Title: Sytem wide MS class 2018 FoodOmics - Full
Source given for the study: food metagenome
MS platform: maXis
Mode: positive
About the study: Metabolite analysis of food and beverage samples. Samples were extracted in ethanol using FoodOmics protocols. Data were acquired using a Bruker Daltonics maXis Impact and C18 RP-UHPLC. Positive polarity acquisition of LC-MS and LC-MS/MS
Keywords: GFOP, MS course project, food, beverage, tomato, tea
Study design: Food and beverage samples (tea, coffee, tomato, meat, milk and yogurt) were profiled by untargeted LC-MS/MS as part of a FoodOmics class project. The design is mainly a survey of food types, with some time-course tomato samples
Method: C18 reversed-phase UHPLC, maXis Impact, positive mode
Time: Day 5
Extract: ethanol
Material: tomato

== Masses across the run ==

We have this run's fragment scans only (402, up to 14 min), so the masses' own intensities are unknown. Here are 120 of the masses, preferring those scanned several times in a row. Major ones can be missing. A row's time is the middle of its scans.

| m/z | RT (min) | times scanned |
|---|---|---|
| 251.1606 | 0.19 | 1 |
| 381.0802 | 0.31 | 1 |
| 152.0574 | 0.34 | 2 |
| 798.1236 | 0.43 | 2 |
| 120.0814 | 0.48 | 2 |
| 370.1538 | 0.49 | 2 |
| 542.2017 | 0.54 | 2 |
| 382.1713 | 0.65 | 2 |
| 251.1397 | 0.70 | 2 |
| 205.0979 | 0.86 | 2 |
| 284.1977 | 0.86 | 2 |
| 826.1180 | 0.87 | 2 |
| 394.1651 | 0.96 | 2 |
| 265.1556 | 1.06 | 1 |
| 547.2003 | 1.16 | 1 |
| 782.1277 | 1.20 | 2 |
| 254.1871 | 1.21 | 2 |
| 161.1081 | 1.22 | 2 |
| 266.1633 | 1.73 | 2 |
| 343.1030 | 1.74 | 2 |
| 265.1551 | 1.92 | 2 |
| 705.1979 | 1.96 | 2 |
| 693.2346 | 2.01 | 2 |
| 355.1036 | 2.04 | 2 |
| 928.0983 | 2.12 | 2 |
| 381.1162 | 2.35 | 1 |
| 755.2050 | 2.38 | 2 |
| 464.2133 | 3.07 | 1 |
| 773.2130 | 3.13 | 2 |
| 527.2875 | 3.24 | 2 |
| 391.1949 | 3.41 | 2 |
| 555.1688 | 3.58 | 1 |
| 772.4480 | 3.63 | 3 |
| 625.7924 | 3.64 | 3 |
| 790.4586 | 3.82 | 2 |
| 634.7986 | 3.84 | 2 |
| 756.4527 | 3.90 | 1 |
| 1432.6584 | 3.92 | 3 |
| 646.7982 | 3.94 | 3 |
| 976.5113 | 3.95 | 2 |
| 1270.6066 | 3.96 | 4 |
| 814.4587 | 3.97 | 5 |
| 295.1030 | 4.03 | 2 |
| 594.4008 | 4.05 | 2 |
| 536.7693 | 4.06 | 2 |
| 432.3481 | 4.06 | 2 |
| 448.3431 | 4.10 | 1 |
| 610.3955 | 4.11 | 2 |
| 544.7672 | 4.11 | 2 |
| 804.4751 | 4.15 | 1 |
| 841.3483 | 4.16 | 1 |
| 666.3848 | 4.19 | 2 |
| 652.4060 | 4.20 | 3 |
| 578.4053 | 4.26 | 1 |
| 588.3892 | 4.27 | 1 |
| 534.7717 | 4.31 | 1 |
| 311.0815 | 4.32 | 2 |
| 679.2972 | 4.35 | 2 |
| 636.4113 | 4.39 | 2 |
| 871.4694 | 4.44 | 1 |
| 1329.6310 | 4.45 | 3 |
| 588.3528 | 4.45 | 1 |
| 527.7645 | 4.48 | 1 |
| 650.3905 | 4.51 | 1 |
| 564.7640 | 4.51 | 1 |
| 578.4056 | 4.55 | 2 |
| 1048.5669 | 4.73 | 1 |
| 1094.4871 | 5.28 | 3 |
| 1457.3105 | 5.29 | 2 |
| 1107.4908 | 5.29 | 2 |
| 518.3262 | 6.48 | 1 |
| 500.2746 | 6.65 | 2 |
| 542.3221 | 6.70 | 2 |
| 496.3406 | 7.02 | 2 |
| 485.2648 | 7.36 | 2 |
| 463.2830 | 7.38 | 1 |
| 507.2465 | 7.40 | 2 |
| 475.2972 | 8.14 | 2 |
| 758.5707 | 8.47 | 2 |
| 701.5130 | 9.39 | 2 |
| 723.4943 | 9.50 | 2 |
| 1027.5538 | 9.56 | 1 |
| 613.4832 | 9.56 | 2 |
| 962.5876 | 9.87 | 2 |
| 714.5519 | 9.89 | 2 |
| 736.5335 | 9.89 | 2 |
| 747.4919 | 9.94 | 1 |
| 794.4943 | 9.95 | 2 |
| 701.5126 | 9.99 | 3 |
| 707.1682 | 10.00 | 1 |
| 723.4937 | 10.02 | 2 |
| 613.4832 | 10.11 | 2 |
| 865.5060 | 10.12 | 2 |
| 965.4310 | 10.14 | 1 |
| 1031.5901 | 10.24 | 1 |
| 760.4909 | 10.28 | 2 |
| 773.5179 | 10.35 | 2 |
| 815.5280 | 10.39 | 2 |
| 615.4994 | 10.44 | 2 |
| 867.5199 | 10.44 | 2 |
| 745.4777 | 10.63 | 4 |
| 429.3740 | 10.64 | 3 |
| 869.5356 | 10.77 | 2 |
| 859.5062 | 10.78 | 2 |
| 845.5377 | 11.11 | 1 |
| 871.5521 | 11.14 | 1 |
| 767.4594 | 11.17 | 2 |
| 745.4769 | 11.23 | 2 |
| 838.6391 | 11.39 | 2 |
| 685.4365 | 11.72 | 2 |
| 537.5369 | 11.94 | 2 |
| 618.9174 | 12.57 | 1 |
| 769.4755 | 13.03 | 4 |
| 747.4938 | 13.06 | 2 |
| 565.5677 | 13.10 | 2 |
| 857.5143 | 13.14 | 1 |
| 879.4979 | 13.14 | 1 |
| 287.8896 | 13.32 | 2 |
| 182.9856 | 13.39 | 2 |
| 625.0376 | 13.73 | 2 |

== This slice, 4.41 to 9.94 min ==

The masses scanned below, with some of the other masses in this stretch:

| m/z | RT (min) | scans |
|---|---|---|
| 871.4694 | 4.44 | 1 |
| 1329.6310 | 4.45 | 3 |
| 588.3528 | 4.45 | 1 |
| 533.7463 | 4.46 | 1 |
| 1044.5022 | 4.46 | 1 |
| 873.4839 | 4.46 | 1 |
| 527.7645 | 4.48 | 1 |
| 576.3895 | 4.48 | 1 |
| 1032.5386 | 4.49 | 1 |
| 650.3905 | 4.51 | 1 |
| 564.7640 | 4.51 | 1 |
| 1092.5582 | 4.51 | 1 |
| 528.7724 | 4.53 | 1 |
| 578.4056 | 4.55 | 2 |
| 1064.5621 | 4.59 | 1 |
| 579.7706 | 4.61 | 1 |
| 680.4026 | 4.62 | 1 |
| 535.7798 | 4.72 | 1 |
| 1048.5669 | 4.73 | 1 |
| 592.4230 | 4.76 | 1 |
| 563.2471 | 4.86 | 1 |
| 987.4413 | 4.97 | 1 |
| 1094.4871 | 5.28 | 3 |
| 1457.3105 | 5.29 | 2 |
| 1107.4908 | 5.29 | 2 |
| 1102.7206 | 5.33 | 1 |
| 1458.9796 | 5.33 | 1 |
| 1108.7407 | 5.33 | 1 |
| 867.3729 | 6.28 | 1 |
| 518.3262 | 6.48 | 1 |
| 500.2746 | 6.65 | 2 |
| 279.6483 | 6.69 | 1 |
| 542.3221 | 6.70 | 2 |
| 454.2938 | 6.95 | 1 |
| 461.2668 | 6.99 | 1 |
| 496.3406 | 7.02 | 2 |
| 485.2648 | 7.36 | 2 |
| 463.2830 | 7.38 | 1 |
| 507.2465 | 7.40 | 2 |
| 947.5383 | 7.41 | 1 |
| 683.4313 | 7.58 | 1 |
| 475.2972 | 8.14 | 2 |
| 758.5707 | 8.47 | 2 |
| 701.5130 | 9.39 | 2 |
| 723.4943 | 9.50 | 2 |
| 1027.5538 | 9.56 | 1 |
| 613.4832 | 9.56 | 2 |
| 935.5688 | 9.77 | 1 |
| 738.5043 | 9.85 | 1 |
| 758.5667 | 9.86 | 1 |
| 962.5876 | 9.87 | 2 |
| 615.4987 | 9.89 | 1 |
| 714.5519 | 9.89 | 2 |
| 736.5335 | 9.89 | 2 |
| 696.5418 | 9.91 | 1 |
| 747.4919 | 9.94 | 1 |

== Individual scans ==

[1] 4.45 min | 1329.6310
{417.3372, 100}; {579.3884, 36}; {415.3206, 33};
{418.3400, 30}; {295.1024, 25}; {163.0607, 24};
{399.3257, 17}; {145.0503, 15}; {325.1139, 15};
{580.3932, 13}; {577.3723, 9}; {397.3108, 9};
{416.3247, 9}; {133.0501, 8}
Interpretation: Best ion formula, uncertain: C61H101O31+. Estimated probability 0.53.
Peak formulas, by exact mass: 133.0501 C5H9O4+; 145.0503 C6H9O4+; 163.0607 C6H11O5+; 295.1024 C11H19O9+; 325.1139 C12H21O10+; 397.3108 C27H41O2+; 399.3257 C27H43O2+; 415.3206 C27H43O3+; 417.3372 C27H45O3+

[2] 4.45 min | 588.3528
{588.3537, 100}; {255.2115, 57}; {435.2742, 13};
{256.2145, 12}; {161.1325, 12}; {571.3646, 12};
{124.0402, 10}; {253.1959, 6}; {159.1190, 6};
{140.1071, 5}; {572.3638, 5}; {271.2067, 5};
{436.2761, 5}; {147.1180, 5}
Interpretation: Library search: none. No formula scored well. Small ions: 161.1325 C12H17+, 147.1180 C11H15+, 124.0402 C6H6NO2+.

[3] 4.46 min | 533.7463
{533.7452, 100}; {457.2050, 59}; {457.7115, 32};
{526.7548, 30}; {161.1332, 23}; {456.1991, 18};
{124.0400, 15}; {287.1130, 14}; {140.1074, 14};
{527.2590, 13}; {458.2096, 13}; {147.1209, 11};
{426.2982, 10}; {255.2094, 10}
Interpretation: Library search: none. No formula scored well. Small ions: 161.1332 C12H17+.

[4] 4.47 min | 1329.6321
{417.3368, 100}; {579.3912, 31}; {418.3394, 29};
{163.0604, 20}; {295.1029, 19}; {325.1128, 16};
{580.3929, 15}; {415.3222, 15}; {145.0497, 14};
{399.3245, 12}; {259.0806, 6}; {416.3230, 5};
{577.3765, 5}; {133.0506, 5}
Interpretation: Best ion formula, uncertain: C61H101O31+. Estimated probability 0.53.
Peak formulas, by exact mass: 133.0506 C5H9O4+; 145.0497 C6H9O4+; 163.0604 C6H11O5+; 295.1029 C11H19O9+; 325.1128 C12H21O10+; 415.3222 C27H43O3+; 417.3368 C27H45O3+

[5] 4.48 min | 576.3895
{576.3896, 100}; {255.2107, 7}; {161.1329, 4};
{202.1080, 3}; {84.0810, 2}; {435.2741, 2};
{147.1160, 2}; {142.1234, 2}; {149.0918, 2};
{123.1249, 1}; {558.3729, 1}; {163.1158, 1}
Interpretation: Best ion formula, uncertain: C33H54NO7+. Estimated probability 0.61.
Peak formulas, by exact mass: 84.0810 C5H10N+; 142.1234 C8H16NO+; 161.1329 C12H17+; 202.1080 C9H16NO4+; 255.2107 C19H27+; 435.2741 C25H39O6+; 576.3896 precursor
Candidates for C33H53NO7 [M+H]+, with the chance of each: 3beta-{O-glucopyranosyloxy}-22alphaN-spirosol-5-ene, CC1CCC2(NC1)OC1CC3C4CC=C5CC(OC6OC(CO)C(O)C(O)C6O)CCC5(C)C4CCC3(C)C1C2C 11%; not listed 89%

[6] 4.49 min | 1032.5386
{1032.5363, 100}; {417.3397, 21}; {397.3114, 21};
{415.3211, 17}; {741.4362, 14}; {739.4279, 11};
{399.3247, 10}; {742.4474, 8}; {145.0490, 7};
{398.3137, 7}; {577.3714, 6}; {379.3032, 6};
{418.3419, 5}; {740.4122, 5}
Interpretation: Tentatively Dehydrotomatine, CC1CCC2(NC1)OC1CC3C4CC=C5CC(OC6OC(CO)C(OC7OC(CO)C(O)C(OC8OCC(O)C(O)C8O)C7OC7OC(CO)C(O)C(O)C7O)C(O)C6O)CCC5(C)C4CCC3(C)C1C2C or a related isomer (C50H81NO21, [M+H]+). Estimated probability 0.57.
Peak formulas, by exact mass: 379.3032 C27H39O+; 397.3114 C27H41O2+; 415.3211 C27H43O3+; 417.3397 C27H45O3+; 739.4279 C39H63O13+; 740.4122 C34H62NO16+; 741.4362 C38H63NO13+•; 1032.5363 precursor

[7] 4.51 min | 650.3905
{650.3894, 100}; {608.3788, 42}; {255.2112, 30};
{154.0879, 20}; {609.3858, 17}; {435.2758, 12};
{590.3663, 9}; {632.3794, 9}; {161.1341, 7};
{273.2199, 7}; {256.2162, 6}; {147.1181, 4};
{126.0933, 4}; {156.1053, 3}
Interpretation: Best ion formula, uncertain: C35H56NO10+. Estimated probability 0.74.
Peak formulas, by exact mass: 147.1181 C11H15+; 154.0879 C8H12NO2+; 161.1341 C12H17+; 255.2112 C19H27+; 435.2758 C25H39O6+; 608.3788 C33H54NO9+ (loss of C2H2O); 609.3858 C33H55NO9+•; 632.3794 C35H54NO9+ (loss of H2O); 650.3894 precursor

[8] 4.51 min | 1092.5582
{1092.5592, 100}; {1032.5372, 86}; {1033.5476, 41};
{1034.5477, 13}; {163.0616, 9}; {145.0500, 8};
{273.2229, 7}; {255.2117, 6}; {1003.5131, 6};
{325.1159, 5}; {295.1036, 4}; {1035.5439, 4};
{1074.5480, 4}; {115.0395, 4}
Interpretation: Best ion formula, uncertain: C52H86NO23+. Estimated probability 0.53.
Peak formulas, by exact mass: 115.0395 C5H7O3+; 145.0500 C6H9O4+; 163.0616 C6H11O5+; 255.2117 C19H27+; 273.2229 C19H29O+; 295.1036 C11H19O9+; 325.1159 C12H21O10+; 1003.5131 C49H79O21+ (loss of C3H7NO2); 1032.5372 C50H82NO21+ (loss of C2H4O2); 1033.5476 C50H83NO21+•; 1035.5439 C50H83O22+ (loss of C2H3NO); 1074.5480 C52H84NO22+ (loss of H2O); 1092.5592 precursor
Candidates for C52H85NO23 [M+H]+, with the chance of each: CC(=O)OC1CC(C)CNC12OC1CC3C4CCC5CC(OC6OC(CO)C(OC7OC(CO)C(O)C(OC8OCC(O)C(O)C8O)C7OC7OC(CO)C(O)C(O)C7O)C(O)C6O)CCC5(C)C4CCC3(C)C1C2C 40%; not listed 60%

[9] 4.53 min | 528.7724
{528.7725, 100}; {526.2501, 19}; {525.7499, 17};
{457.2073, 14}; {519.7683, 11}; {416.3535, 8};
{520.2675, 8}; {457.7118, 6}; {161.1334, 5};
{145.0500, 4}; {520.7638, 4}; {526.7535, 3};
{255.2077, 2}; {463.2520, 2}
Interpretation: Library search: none. No formula scored well. Small ions: 161.1334 C12H17+.

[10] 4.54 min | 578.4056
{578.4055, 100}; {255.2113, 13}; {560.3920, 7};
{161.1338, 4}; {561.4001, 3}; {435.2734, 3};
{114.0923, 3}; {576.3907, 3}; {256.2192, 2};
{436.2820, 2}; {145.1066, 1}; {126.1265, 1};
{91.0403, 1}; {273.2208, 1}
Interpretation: [M+H]+ of C33H55NO7; probably CC1CCC2(NC1)OC1CC3C4CCC5CC(OC6OC(CO)C(O)C(O)C6O)CCC5(C)C4CCC3(C)C1C2C or a near isomer. Estimated probability 0.71.
Peak formulas, by exact mass: 91.0403 C3H7O3+; 114.0923 C6H12NO+; 161.1338 C12H17+; 255.2113 C19H27+; 256.2192 C19H28+•; 273.2208 C19H29O+; 435.2734 C25H39O6+; 436.2820 C25H40O6+•; 578.4055 precursor

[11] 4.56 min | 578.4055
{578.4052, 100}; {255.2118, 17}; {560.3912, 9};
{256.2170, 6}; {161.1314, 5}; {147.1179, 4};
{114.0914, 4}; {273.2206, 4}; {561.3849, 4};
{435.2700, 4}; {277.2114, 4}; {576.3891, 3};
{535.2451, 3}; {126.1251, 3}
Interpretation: Best ion formula, uncertain: C33H56NO7+. The call may need more than this one scan.

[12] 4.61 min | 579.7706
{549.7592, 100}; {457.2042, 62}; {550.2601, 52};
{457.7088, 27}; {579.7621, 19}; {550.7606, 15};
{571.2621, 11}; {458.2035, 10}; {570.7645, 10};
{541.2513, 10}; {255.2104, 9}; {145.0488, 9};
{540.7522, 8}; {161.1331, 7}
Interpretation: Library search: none. No formula scored well. Mass differences fit CH2O to 549.7592. Small ions: 161.1331 C12H17+.

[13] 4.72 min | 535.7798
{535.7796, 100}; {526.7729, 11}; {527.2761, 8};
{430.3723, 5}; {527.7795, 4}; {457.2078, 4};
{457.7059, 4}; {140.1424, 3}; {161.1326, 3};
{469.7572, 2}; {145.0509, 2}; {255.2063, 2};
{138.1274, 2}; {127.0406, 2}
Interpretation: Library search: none. No formula scored well. Small ions: 161.1326 C12H17+.

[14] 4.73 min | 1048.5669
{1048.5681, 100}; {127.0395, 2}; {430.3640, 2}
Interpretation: Best ion formula, uncertain: C51H86NO21+. This scan alone may not settle the call. Estimated probability 0.76.
Peak formulas, by exact mass: 127.0395 C6H7O3+; 430.3640 C32H46+•; 1048.5681 precursor

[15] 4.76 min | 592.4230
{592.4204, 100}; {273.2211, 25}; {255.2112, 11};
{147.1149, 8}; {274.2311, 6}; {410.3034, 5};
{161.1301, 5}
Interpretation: Best ion formula, uncertain: C34H58NO7+. This scan alone may not settle the call. Estimated probability 0.90.
Peak formulas, by exact mass: 255.2112 C19H27+; 273.2211 C19H29O+; 274.2311 C19H30O+•; 410.3034 C24H42O5+•; 592.4204 precursor

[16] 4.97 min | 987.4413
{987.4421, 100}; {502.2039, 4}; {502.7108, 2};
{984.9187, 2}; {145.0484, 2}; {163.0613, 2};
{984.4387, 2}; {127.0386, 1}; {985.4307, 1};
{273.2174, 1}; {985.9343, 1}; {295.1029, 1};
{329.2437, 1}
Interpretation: Composition C45H72NaO22+; not identified further. Another ion of the same compound would help confirm this.

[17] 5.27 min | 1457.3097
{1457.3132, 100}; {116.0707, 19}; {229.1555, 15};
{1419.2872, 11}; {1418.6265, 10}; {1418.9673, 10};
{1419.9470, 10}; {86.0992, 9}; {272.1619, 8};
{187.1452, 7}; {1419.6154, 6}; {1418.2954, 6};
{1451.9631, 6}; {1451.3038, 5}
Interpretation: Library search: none. No formula scored well. Small ions: 116.0707 C5H10NO2+.

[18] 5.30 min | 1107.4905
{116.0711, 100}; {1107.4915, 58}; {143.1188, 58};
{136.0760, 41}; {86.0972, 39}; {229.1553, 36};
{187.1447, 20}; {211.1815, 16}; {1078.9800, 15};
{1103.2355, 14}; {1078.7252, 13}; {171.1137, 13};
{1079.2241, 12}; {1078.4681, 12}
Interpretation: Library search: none. No formula scored well. Small ions: 143.1188 C7H15N2O+, 116.0711 C5H10NO2+, 86.0972 C5H12N+. Often a marker: 86.0972 (leucine or isoleucine immonium); isomers are possible.

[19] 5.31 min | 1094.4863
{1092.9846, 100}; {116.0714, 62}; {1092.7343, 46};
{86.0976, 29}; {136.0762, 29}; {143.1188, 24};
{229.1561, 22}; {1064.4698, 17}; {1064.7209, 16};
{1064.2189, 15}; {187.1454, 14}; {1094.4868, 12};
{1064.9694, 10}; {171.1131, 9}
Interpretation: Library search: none. No formula scored well. Small ions: 143.1188 C7H15N2O+, 116.0714 C5H10NO2+, 86.0976 C5H12N+. Often a marker: 86.0976 (leucine or isoleucine immonium); isomers are possible.

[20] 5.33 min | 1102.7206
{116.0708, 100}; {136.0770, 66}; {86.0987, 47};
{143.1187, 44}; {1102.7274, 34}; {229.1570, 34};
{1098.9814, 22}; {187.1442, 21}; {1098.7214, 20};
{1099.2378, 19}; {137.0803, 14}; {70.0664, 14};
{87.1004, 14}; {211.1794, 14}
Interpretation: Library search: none. No formula scored well. Small ions: 136.0770 C8H10NO+, 116.0708 C5H10NO2+, 70.0664 C4H8N+. Often a marker: 136.0770 (tyrosine immonium); isomers are possible.

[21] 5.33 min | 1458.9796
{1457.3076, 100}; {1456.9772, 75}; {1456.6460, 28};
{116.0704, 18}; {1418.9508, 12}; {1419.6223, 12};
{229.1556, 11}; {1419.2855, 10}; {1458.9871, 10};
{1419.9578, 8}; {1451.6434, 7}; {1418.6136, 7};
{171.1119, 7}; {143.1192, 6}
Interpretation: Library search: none. No formula scored well. Small ions: 143.1192 C7H15N2O+, 116.0704 C5H10NO2+.

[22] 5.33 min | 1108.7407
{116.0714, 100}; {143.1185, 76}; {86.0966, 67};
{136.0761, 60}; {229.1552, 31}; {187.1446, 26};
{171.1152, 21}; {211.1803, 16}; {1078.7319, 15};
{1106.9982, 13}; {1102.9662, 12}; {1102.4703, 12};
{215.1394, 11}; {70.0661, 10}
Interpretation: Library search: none. No formula scored well. Mass differences fit CH2O to 1078.7319. Small ions: 116.0714 C5H10NO2+, 86.0966 C5H12N+, 70.0661 C4H8N+. Often a marker: 86.0966 (leucine or isoleucine immonium); isomers are possible.

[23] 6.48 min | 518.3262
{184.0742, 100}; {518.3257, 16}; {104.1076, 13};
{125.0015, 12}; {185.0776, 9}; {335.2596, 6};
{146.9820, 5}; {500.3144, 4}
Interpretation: Likely formula C26H48NO7P ([M+H]+, ion C26H49NO7P+). Estimated probability 0.87.
Peak formulas, by exact mass: 104.1076 C5H14NO+; 184.0742 C5H15NO4P+; 335.2596 C21H35O3+; 500.3144 C26H47NO6P+ (loss of H2O); 518.3257 precursor

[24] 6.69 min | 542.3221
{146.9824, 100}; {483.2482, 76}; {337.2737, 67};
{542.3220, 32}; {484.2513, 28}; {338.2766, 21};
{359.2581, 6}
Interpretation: Likely formula C26H50NO7P ([M+Na]+, ion C26H50NNaO7P+). Estimated probability 1.00.
Peak formulas, by exact mass: 146.9824 C2H5NaO4P+; 483.2482 C23H41NaO7P+ (loss of C3H9N); 542.3220 precursor

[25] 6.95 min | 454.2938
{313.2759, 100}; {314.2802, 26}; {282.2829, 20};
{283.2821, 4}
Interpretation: Composition C21H45NO7P+; not identified further. Estimated probability 0.98. Likely class: Glycerophospholipids. This scan alone may not settle the call.
Peak formulas, by exact mass: 313.2759 C19H37O3+

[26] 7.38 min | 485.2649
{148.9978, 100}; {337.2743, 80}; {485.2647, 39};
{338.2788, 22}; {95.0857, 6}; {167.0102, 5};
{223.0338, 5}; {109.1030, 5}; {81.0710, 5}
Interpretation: Tentatively CCCCCC=CCC=CCCCCCCCC(=O)OCC(O)COP(=O)(O)OCC or a related isomer (C23H43O7P, [M+Na]+). Estimated probability 0.52.
Peak formulas, by exact mass: 81.0710 C6H9+; 95.0857 C7H11+; 148.9978 C2H7NaO4P+; 223.0338 C5H13NaO6P+; 485.2647 precursor
Candidates for C23H43O7P [M+Na]+, with the chance of each: CCCCCC=CCC=CCCCCCCCC(=O)OCC(O)COP(=O)(O)OCC 35%; CCCCCC=CCC=CCCCCCCCC(=O)OCC(O)COP(=O)(OC)OC (in silico) 7%; not listed 58%

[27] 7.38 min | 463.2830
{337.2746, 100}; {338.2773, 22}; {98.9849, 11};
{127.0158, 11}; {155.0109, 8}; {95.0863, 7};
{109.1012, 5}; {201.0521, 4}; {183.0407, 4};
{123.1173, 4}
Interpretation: Comes out with scan 26, and the two masses fit one molecule, C23H43O7P, as [M+Na]+ there and [M+H]+ here. Tentatively CCCCCC=CCC=CCCCCCCCC(=O)OCC(O)COP(=O)(O)OCC or a related isomer (C23H43O7P, [M+H]+). Estimated probability 0.53.
Peak formulas, by exact mass: 95.0863 C7H11+; 98.9849 H4O4P+; 109.1012 C8H13+; 123.1173 C9H15+; 127.0158 C2H8O4P+; 155.0109 C3H8O5P+; 201.0521 C5H14O6P+; 337.2746 C21H37O3+
Candidates for C23H43O7P [M+H]+, with the chance of each: CCCCCC=CCC=CCCCCCCCC(=O)OCC(O)COP(=O)(O)OCC 41%; CCCCCC=CCC=CCCCCCCCC(=O)OC(CO)COP(=O)(O)OCC (in silico) 5%; not listed 54%

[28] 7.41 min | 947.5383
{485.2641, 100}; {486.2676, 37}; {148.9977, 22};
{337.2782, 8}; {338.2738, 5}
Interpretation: Comes out with scan 26, and the two masses fit one molecule, C23H43O7P, as [M+Na]+ there and [2M+Na]+ here. That would make the ion C46H86NaO14P2+.
Peak formulas, by exact mass: 148.9977 C2H7NaO4P+

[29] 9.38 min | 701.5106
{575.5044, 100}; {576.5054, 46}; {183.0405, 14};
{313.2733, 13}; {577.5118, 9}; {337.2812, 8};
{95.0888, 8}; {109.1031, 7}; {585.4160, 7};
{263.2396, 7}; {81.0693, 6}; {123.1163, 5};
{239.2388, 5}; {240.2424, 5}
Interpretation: Tentatively 1-palmitoyl-2-linoleoyl-glycero-3-phosphoethanol, CCCCCC=CCC=CCCCCCCCC(=O)OC(COC(=O)CCCCCCCCCCCCCCC)COP(=O)(O)OCC or a related isomer (C39H73O8P, [M+H]+). Estimated probability 0.55.
Peak formulas, by exact mass: 81.0693 C6H9+; 239.2388 C16H31O+; 263.2396 C18H31O+; 313.2733 C19H37O3+; 575.5044 C37H67O4+

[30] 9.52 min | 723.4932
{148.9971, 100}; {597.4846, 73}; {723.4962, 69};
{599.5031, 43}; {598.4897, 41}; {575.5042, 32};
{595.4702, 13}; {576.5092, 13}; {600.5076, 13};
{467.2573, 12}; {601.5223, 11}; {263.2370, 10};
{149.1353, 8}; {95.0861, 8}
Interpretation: Tentatively CCCCCC=CCC=CCCCCCCCC(=O)OCC(COP(=O)(O)OCC)OC(=O)CCCCCCCCCCCCCCC or a related isomer (C39H73O8P, [M+Na]+). Estimated probability 0.53.
Peak formulas, by exact mass: 95.0861 C7H11+; 148.9971 C2H7NaO4P+; 467.2573 C23H41NaO6P+; 599.5031 C37H68NaO4+; 601.5223 C37H70NaO4+

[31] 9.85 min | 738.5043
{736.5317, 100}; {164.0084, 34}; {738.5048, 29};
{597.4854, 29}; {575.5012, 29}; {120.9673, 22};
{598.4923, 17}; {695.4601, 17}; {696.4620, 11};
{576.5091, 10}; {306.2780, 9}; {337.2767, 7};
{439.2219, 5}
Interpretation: Best ion formula, uncertain: C39H74NNaO8P+.

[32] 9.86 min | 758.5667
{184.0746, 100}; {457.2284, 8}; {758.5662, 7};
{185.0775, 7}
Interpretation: Likely the lipid PC 34:2 (C42H80NO8P, [M+H]+). Estimated probability 0.79.
Peak formulas, by exact mass: 184.0746 C5H15NO4P+; 758.5662 precursor

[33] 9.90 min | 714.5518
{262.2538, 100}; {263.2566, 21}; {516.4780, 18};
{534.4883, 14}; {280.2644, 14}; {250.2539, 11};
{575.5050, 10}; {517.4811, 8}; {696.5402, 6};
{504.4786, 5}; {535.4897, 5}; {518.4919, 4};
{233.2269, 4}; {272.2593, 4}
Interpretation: Tentatively the lipid HexCer 34:2;O3 (C40H75NO9, [M+H]+). Estimated probability 0.53.
Peak formulas, by exact mass: 233.2269 C17H29+; 250.2539 C17H32N+; 262.2538 C18H32N+; 272.2593 C16H34NO2+; 280.2644 C18H34NO+; 504.4786 C33H62NO2+; 516.4780 C34H62NO2+; 534.4883 C34H64NO3+; 575.5050 C37H67O4+; 696.5402 C40H74NO8+ (loss of H2O)

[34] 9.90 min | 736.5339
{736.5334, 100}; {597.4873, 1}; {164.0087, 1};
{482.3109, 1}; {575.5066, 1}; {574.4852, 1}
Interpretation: Appears at about the same time as scan 33, and the two masses fit one molecule, C40H75NO9, as [M+H]+ there and [M+Na]+ here. Likely the lipid HexCer 34:2;O3 (C40H75NO9, [M+Na]+). Estimated probability 0.79.
Peak formulas, by exact mass: 164.0087 C6H5NaO4+•; 736.5334 precursor

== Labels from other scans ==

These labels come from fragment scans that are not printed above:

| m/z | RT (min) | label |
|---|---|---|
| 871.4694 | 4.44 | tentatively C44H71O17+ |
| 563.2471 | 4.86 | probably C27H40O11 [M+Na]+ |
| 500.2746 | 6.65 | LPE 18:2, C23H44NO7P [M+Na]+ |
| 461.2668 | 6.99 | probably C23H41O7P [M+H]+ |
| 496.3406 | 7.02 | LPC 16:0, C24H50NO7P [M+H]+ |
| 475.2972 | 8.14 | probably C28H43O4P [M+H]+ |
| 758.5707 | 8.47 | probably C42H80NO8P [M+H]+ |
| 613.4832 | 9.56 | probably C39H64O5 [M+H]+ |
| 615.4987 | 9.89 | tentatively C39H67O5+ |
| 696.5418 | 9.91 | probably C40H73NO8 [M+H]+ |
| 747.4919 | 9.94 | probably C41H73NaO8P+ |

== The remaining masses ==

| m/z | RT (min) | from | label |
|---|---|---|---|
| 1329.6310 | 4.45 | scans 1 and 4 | tentatively C61H101O31+ |
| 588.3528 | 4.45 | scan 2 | unassigned |
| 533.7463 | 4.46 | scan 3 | unassigned |
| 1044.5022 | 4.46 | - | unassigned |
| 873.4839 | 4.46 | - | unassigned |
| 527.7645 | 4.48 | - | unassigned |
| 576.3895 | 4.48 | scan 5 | tentatively C33H54NO7+ |
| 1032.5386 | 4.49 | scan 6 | tentatively Dehydrotomatine or an isomer, C50H81NO21 [M+H]+ |
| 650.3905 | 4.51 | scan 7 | tentatively C35H56NO10+ |
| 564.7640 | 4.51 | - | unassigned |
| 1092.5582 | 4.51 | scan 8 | tentatively C52H86NO23+ |
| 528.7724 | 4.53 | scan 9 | unassigned |
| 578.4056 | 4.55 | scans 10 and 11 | likely CC1CCC2(NC1)OC1CC3C4CCC5CC(OC6OC(CO)C(O)C(O)C6O)CCC5(C)C4CCC3(C)C1C2C or an isomer, C33H55NO7 [M+H]+ |
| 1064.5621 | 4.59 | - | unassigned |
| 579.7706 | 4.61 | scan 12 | unassigned |
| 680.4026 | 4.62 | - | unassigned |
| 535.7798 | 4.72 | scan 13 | unassigned |
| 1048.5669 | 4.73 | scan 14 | tentatively C51H86NO21+ |
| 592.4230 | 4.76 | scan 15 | tentatively C34H58NO7+ |
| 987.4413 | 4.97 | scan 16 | probably C45H72NaO22+ |
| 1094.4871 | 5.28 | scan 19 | unassigned |
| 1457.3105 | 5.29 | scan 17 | unassigned |
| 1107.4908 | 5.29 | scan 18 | unassigned |
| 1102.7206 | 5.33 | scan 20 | unassigned |
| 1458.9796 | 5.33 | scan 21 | unassigned |
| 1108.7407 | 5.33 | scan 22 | unassigned |
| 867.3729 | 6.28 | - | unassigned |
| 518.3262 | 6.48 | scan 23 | probably C26H48NO7P [M+H]+ |
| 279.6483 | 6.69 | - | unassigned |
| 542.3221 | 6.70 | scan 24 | probably C26H50NO7P [M+Na]+ |
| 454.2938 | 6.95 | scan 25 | probably C21H45NO7P+ |
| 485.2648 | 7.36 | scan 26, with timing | probably [M+Na]+ of the molecule that gives 463.2830 (tentatively CCCCCC=CCC=CCCCCCCCC(=O)OCC(O)COP(=O)(O)OCC or an isomer) |
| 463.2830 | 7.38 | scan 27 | tentatively CCCCCC=CCC=CCCCCCCCC(=O)OCC(O)COP(=O)(O)OCC or an isomer, C23H43O7P [M+H]+ |
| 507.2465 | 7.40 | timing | probably [M+2Na-H]+ of the molecule that gives 463.2830 (tentatively CCCCCC=CCC=CCCCCCCCC(=O)OCC(O)COP(=O)(O)OCC or an isomer) |
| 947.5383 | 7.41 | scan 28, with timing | probably [2M+Na]+ of the molecule that gives 463.2830 (tentatively CCCCCC=CCC=CCCCCCCCC(=O)OCC(O)COP(=O)(O)OCC or an isomer) |
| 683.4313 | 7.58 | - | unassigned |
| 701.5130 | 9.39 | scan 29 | tentatively 1-palmitoyl-2-linoleoyl-glycero-3-phosphoethanol or an isomer, C39H73O8P [M+H]+ |
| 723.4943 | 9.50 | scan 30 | tentatively CCCCCC=CCC=CCCCCCCCC(=O)OCC(COP(=O)(O)OCC)OC(=O)CCCCCCCCCCCCCCC or an isomer, C39H73O8P [M+Na]+ |
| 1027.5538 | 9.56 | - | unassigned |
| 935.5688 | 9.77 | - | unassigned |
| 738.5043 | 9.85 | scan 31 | tentatively C39H74NNaO8P+ |
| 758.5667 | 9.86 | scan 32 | likely PC 34:2, C42H80NO8P [M+H]+ |
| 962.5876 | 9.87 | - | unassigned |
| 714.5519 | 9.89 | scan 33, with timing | probably [M+H]+ of the molecule that gives 736.5335 (likely HexCer 34:2;O3) |
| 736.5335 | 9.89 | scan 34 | likely HexCer 34:2;O3, C40H75NO9 [M+Na]+ |

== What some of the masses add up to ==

- At 7.38 min, 4 masses probably come from one molecule, tentatively CCCCCC=CCC=CCCCCCCCC(=O)OCC(O)COP(=O)(O)OCC or an isomer (C23H43O7P): 463.2830 [M+H]+, 485.2648 [M+Na]+, 507.2465 [M+2Na-H]+ and 947.5383 [2M+Na]+.
- At 9.89 min, 2 masses probably come from one molecule, likely HexCer 34:2;O3 (C40H75NO9): 736.5335 [M+Na]+ and 714.5519 [M+H]+.